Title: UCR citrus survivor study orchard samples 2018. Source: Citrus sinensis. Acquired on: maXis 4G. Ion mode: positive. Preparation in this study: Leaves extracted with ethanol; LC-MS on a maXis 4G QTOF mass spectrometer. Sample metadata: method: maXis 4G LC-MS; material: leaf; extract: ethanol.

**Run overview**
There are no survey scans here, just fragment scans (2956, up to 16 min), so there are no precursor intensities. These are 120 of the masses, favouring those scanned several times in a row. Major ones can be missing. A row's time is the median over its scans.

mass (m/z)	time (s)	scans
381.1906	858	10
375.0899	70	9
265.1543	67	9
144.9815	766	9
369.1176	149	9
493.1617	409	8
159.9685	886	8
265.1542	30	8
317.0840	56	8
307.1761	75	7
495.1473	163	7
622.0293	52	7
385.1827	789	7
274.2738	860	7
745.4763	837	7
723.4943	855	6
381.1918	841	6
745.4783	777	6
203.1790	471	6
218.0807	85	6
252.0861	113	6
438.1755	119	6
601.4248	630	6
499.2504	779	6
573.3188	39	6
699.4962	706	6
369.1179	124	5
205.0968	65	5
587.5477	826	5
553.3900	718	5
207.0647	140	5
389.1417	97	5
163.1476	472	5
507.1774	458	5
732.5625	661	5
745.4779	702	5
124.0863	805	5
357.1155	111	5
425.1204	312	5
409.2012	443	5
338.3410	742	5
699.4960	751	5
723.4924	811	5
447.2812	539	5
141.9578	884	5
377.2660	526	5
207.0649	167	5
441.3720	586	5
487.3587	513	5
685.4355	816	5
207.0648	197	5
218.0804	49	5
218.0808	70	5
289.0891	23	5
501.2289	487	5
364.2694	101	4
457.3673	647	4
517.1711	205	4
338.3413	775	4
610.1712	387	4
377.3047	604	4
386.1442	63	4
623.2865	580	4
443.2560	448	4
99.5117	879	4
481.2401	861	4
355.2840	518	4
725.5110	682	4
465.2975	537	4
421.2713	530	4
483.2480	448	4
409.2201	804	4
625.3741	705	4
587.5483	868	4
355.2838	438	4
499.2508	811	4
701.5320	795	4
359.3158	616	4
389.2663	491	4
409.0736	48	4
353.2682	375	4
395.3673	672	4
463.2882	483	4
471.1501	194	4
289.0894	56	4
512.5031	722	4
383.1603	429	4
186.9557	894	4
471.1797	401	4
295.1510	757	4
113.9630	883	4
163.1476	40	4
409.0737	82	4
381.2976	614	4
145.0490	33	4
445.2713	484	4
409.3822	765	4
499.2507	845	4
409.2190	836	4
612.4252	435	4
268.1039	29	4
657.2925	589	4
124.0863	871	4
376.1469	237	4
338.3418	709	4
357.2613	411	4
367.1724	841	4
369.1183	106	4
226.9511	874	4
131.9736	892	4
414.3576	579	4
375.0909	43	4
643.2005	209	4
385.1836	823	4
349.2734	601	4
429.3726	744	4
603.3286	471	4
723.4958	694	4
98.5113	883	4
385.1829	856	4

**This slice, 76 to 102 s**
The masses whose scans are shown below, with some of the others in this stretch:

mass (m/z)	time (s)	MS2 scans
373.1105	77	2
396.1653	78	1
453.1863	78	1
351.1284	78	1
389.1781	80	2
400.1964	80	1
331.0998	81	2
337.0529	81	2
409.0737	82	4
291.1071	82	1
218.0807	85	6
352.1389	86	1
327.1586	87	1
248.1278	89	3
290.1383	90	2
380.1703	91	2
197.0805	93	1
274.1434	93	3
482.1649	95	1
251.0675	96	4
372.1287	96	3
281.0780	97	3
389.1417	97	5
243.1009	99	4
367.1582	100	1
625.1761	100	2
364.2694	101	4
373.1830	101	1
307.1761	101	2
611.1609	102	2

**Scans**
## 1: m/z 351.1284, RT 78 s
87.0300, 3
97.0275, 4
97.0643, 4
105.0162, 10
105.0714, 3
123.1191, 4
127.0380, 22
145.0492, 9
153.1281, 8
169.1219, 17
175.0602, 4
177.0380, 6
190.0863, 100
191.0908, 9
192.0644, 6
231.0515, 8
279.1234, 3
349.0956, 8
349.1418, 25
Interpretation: Ion formula probably C14H23O10+. This scan alone may not settle the call. Some main peaks are unassigned, so the spectrum may be mixed.

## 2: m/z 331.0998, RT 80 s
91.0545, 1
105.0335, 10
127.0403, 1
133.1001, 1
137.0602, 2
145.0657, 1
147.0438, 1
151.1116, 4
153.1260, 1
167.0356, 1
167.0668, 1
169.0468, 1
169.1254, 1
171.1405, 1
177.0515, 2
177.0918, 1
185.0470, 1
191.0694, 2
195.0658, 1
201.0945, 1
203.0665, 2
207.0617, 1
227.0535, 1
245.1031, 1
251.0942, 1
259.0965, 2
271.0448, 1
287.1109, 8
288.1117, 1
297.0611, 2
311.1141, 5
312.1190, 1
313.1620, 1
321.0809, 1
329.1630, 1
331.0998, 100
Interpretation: C12H20NaO9+; most likely C12H20O9 as [M+Na]+. No structure assigned. Estimated probability 0.75.
Chance of each structure for C12H20O9 [M+Na]+:
  0.09 CC(C)OC1OC(COC(=O)CC(=O)O)C(O)C(O)C1O (in silico)
  0.03 CC(C)OC1OC(CC(C(=O)O)C(=O)O)C(O)C(O)C1O
  0.03 CCCOC1OC(COC(=O)CC(=O)O)C(O)C(O)C1O (in silico)
  0.85 none of these
Peak formulas, by exact mass:
  91.0545 = C7H7+
  105.0335 = C7H5O+
  133.1001 = C10H13+
  137.0602 = C8H9O2+
  147.0438 = C9H7O2+
  151.1116 = C10H15O+ (loss of C2H5NaO8)
  167.0668 = C7H12NaO3+ (loss of C5H8O6)
  169.0468 = C6H10NaO4+ (loss of C6H10O5)
  177.0515 = C8H10NaO3+ (loss of C4H10O6)
  191.0694 = C11H11O3+
  207.0617 = C9H12NaO4+ (loss of C3H8O5)
  227.0535 = C10H11O6+
  287.1109 = C11H20NaO7+ (loss of CO2)
  331.0998 = C12H20NaO9+ precursor

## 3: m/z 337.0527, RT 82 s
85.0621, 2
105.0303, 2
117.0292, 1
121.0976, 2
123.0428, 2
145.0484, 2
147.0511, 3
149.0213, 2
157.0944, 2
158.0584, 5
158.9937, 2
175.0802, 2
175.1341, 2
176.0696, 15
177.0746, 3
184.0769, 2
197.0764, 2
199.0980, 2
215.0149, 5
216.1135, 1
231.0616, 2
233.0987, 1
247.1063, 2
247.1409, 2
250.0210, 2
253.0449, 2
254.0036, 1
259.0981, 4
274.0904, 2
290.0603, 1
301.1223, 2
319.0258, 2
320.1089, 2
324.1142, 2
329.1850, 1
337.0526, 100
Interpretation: Ion formula probably C13H14NaO9+. Another ion of the same compound would help confirm this.

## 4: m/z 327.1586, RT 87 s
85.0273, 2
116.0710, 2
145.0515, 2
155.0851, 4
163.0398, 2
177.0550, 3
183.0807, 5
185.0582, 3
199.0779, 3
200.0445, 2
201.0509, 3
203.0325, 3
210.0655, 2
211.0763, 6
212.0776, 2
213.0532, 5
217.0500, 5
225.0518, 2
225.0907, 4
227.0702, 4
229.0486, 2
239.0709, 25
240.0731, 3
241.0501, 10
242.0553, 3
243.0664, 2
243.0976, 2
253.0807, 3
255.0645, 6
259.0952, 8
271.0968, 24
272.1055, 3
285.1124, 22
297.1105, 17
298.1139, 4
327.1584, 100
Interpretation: C20H23O4+; most likely C20H22O4 as [M+H]+. No structure assigned. Estimated probability 0.97.
Chance of each structure for C20H22O4 [M+H]+:
  0.29 Dentatin, C=CC(C)(C)c1c2c(c(OC)c3ccc(=O)oc13)C=CC(C)(C)O2
  0.17 C=CC(C)(C)c1c(OC)c2c(c3ccc(=O)oc13)OC(C)(C)C=C2
  0.54 none of these
Peak formulas, by exact mass:
  85.0273 = C4H5O2+
  155.0851 = C12H11+ (loss of C8H12O4)
  177.0550 = C10H9O3+ (loss of C10H14O)
  183.0807 = C13H11O+ (loss of C7H12O3)
  185.0582 = C12H9O2+ (loss of C8H14O2)
  203.0325 = C11H7O4+ (loss of C9H16)
  213.0532 = C13H9O3+ (loss of C7H14O)
  217.0500 = C12H9O4+ (loss of C8H14)
  225.0907 = C15H13O2+ (loss of C5H10O2)
  227.0702 = C14H11O3+ (loss of C6H12O)
  229.0486 = C13H9O4+ (loss of C7H14)
  239.0709 = C15H11O3+ (loss of C5H12O)
  241.0501 = C14H9O4+ (loss of C6H14)
  255.0645 = C15H11O4+ (loss of C5H12)
  259.0952 = C15H15O4+ (loss of C5H8)
  271.0968 = C16H15O4+ (loss of C4H8)
  285.1124 = C17H17O4+ (loss of C3H6)
  297.1105 = C18H17O4+ (loss of C2H6)
  327.1584 = C20H23O4+ precursor

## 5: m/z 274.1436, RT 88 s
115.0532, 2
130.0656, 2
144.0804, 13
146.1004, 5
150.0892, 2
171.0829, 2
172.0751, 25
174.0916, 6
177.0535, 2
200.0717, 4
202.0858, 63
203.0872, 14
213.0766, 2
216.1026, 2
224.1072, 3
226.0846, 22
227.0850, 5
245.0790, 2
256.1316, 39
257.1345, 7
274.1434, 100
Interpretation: C16H20NO3+; most likely C16H19NO3 as [M+H]+. No structure assigned. Estimated probability 0.90.
Chance of each structure:
  0.14 COc1c(CC2OC2(C)C)c(=O)n(C)c2ccccc12 as [M+H]+
  0.11 Edulinine, COc1c(CC(O)C(C)(C)O)c(=O)n(C)c2ccccc12 as [M+H-H2O]+
  0.11 Orijanone, COc1c(CC(=O)C(C)C)c(=O)n(C)c2ccccc12 as [M+H]+
  0.06 COc1c2c(nc3c(C)cccc13)OC(C(C)(C)O)C2 as [M+H]+ (in silico)
  0.58 none of these
Peak formulas, by exact mass:
  144.0804 = C10H10N+ (loss of C6H10O3)
  172.0751 = C11H10NO+ (loss of C5H10O2)
  174.0916 = C11H12NO+ (loss of C5H8O2)
  202.0858 = C12H12NO2+ (loss of C4H8O)
  224.1072 = C15H14NO+
  226.0846 = C14H12NO2+
  256.1316 = C16H18NO2+ (loss of H2O)
  274.1434 = C16H20NO3+ precursor

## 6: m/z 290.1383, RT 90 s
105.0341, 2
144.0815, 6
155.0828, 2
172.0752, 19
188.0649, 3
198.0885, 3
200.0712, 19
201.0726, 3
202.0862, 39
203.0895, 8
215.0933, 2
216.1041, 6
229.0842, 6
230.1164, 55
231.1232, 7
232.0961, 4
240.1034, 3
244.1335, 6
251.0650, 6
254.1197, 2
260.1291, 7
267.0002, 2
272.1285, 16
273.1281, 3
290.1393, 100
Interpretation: C16H20NO4+; most likely C16H19NO4 as [M+H]+. No structure assigned. Estimated probability 0.97.
Peak formulas, by exact mass:
  172.0752 = C11H10NO+ (loss of C5H10O3)
  202.0862 = C12H12NO2+ (loss of C4H8O2)
  229.0842 = C14H13O3+ (loss of C2H7NO)
  230.1164 = C14H16NO2+ (loss of C2H4O2)
  231.1232 = C14H17NO2+•
  232.0961 = C13H14NO3+ (loss of C3H6O)
  244.1335 = C15H18NO2+ (loss of CH2O2)
  272.1285 = C16H18NO3+ (loss of H2O)
  290.1393 = C16H20NO4+ precursor

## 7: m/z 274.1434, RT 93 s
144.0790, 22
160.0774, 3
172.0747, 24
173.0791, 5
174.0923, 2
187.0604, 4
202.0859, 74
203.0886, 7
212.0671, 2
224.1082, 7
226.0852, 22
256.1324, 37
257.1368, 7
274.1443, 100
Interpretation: C16H20NO3+; most likely C16H19NO3 as [M+H]+. No structure assigned. Estimated probability 0.92. Likely class: Quinolines and derivatives.
Chance of each structure:
  0.14 COc1c(CC2OC2(C)C)c(=O)n(C)c2ccccc12 as [M+H]+
  0.11 Edulinine, COc1c(CC(O)C(C)(C)O)c(=O)n(C)c2ccccc12 as [M+H-H2O]+
  0.11 Orijanone, COc1c(CC(=O)C(C)C)c(=O)n(C)c2ccccc12 as [M+H]+
  0.06 COc1c2c(nc3c(C)cccc13)OC(C(C)(C)O)C2 as [M+H]+ (in silico)
  0.58 none of these
Peak formulas, by exact mass:
  172.0747 = C11H10NO+ (loss of C5H10O2)
  202.0859 = C12H12NO2+ (loss of C4H8O)
  226.0852 = C14H12NO2+
  256.1324 = C16H18NO2+ (loss of H2O)
  274.1443 = C16H20NO3+ precursor

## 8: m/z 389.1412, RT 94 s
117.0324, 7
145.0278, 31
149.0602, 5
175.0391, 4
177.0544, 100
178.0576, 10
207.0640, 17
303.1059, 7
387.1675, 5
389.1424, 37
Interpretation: Ion formula probably C15H26NaO10+. Estimated probability 0.51.
Peak formulas, by exact mass:
  117.0324 = C8H5O+
  145.0278 = C9H5O2+
  149.0602 = C9H9O2+
  175.0391 = C10H7O3+
  177.0544 = C10H9O3+
  207.0640 = C11H11O4+
  303.1059 = C13H19O8+
  389.1424 = C15H26NaO10+ precursor

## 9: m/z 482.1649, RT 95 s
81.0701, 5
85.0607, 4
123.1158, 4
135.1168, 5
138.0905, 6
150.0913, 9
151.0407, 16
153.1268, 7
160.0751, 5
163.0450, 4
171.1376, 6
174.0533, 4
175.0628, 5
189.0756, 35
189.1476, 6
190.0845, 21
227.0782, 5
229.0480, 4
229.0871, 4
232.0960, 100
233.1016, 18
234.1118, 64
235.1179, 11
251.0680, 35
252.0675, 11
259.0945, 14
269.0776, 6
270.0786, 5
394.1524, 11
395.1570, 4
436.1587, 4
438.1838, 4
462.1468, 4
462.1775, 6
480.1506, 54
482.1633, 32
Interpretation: Small ions: 150.0913 C9H12NO+, 135.1168 C10H15+. Formula: undetermined. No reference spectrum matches.

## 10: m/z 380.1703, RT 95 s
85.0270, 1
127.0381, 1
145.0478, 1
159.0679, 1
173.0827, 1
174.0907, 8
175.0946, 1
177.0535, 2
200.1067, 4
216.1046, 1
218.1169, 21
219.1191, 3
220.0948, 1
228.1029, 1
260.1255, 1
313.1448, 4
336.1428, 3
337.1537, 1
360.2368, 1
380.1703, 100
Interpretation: C19H26NO7+; most likely C19H25NO7 as [M+H]+. No structure assigned. Estimated probability 0.95.
Peak formulas, by exact mass:
  174.0907 = C11H12NO+
  177.0535 = C10H9O3+
  200.1067 = C13H14NO+ (loss of C6H12O6)
  218.1169 = C13H16NO2+ (loss of C6H10O5)
  220.0948 = C12H14NO3+ (loss of C7H12O4)
  336.1428 = C17H22NO6+ (loss of C2H4O)
  380.1703 = C19H26NO7+ precursor

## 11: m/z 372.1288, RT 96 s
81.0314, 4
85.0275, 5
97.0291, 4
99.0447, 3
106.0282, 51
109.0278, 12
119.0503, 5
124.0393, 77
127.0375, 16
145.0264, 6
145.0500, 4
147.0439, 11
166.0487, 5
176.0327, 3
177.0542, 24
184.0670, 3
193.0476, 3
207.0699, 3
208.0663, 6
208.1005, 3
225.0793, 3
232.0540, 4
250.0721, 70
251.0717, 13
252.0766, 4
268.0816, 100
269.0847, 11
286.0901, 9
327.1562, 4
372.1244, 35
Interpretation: C16H22NO9+; most likely C16H21NO9 as [M+H]+. No structure assigned. Estimated probability 0.97.
Chance of each structure for C16H21NO9 [M+H]+:
  0.13 CC(C)(OC1OC(COC(=O)c2cccnc2)C(O)C(O)C1O)C(=O)O (in silico)
  0.87 none of these
Peak formulas, by exact mass:
  85.0275 = C4H5O2+
  106.0282 = C6H4NO+
  109.0278 = C6H5O2+
  124.0393 = C6H6NO2+
  147.0439 = C9H7O2+
  166.0487 = C8H8NO3+
  177.0542 = C10H9O3+ (loss of C6H13NO6)
  268.0816 = C12H14NO6+ (loss of C4H8O3)
  286.0901 = C12H16NO7+ (loss of C4H6O2)
  372.1244 = C16H22NO9+ precursor

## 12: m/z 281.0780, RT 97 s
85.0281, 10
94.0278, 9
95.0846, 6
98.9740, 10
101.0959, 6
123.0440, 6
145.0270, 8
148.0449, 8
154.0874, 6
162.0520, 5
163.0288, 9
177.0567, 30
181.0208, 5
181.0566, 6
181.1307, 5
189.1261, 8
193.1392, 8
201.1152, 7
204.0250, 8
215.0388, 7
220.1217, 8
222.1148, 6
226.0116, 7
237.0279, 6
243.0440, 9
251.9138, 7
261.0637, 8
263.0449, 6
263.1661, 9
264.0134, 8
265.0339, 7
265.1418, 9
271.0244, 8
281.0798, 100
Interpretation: Small ions: 123.0440 C7H7O2+, 101.0959 C6H13O+, 95.0846 C7H11+, 85.0281 C4H5O2+. Formula: undetermined. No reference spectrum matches.

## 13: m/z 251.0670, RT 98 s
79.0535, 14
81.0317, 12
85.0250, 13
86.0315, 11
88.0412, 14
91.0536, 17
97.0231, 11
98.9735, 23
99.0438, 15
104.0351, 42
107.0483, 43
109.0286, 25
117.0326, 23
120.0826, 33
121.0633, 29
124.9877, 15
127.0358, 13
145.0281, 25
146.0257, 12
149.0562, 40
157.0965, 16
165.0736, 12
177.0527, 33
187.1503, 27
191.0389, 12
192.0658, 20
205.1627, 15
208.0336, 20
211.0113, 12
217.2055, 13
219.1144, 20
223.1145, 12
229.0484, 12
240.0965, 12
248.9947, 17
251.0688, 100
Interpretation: Small ions: 109.0286 C6H5O2+, 91.0536 C7H7+, 79.0535 C6H7+. Possible markers: 91.0536 (benzyl or tropylium). Formula: undetermined. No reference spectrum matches.

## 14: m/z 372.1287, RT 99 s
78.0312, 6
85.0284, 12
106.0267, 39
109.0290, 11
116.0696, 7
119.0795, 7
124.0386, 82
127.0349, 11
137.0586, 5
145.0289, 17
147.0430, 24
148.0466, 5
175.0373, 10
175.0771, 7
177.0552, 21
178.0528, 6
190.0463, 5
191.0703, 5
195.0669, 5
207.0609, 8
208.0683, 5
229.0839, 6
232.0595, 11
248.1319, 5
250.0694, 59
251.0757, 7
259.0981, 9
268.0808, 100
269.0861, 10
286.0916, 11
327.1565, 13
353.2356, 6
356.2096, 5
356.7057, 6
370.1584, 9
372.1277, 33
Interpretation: C16H22NO9+; most likely C16H21NO9 as [M+H]+. No structure assigned. Estimated probability 0.94.
Chance of each structure for C16H21NO9 [M+H]+:
  0.13 CC(C)(OC1OC(COC(=O)c2cccnc2)C(O)C(O)C1O)C(=O)O (in silico)
  0.87 none of these
Peak formulas, by exact mass:
  85.0284 = C4H5O2+
  109.0290 = C6H5O2+
  116.0696 = C5H10NO2+
  124.0386 = C6H6NO2+
  137.0586 = C8H9O2+
  147.0430 = C9H7O2+
  175.0373 = C10H7O3+ (loss of C6H15NO6)
  191.0703 = C11H11O3+ (loss of C5H11NO6)
  229.0839 = C14H13O3+
  250.0694 = C12H12NO5+ (loss of C4H10O4)
  268.0808 = C12H14NO6+ (loss of C4H8O3)
  286.0916 = C12H16NO7+ (loss of C4H6O2)
  372.1277 = C16H22NO9+ precursor

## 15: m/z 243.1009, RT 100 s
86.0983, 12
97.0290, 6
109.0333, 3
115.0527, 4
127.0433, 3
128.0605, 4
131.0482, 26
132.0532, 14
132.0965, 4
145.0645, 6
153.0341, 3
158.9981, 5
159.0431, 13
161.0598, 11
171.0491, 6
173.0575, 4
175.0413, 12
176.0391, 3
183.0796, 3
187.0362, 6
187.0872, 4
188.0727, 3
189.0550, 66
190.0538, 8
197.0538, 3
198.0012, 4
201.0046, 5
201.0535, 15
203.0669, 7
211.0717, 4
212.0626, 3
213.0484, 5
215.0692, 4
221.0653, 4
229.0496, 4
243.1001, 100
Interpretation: Neutral losses: C3H6 to 201.0535. Small ions: 97.0290 C5H5O2+. Formula: undetermined. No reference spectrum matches.

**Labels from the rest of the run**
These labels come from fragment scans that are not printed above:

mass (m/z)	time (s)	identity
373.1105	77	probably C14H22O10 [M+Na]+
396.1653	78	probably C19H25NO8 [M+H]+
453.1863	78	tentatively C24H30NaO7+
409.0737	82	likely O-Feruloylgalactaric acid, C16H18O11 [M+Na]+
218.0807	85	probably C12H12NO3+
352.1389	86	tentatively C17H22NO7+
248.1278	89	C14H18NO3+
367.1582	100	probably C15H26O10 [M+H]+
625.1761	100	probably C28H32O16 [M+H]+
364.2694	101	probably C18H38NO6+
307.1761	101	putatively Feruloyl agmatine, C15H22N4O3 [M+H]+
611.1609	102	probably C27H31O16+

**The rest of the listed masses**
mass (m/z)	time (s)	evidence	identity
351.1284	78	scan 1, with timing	probably [M+H]+ of the molecule that gives 373.1105 (C14H22O10)
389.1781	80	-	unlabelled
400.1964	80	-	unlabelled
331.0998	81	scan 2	probably C12H20O9 [M+Na]+
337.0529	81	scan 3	tentatively C13H14NaO9+
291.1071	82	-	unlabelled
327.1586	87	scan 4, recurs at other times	probably C20H22O4 [M+H]+ (perhaps background, or a peak's tail)
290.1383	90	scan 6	probably C16H19NO4 [M+H]+
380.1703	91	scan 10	probably C19H25NO7 [M+H]+
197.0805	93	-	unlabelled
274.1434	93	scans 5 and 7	probably C16H19NO3 [M+H]+
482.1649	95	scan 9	unlabelled
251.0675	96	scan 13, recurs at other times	unlabelled (perhaps background, or a peak's tail)
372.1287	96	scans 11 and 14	probably C16H21NO9 [M+H]+
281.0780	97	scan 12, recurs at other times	unlabelled (perhaps background, or a peak's tail)
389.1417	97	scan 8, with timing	probably [M+Na]+ of the molecule that gives 367.1582 (C15H26O10)
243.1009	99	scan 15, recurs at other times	unlabelled (perhaps background, or a peak's tail)
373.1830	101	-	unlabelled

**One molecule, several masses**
- At 77 s, 2 masses probably come from one molecule, C14H22O10: 373.1105 [M+Na]+ and 351.1284 [M+H]+.
- At 100 s, 2 masses probably come from one molecule, C15H26O10: 367.1582 [M+H]+ and 389.1417 [M+Na]+.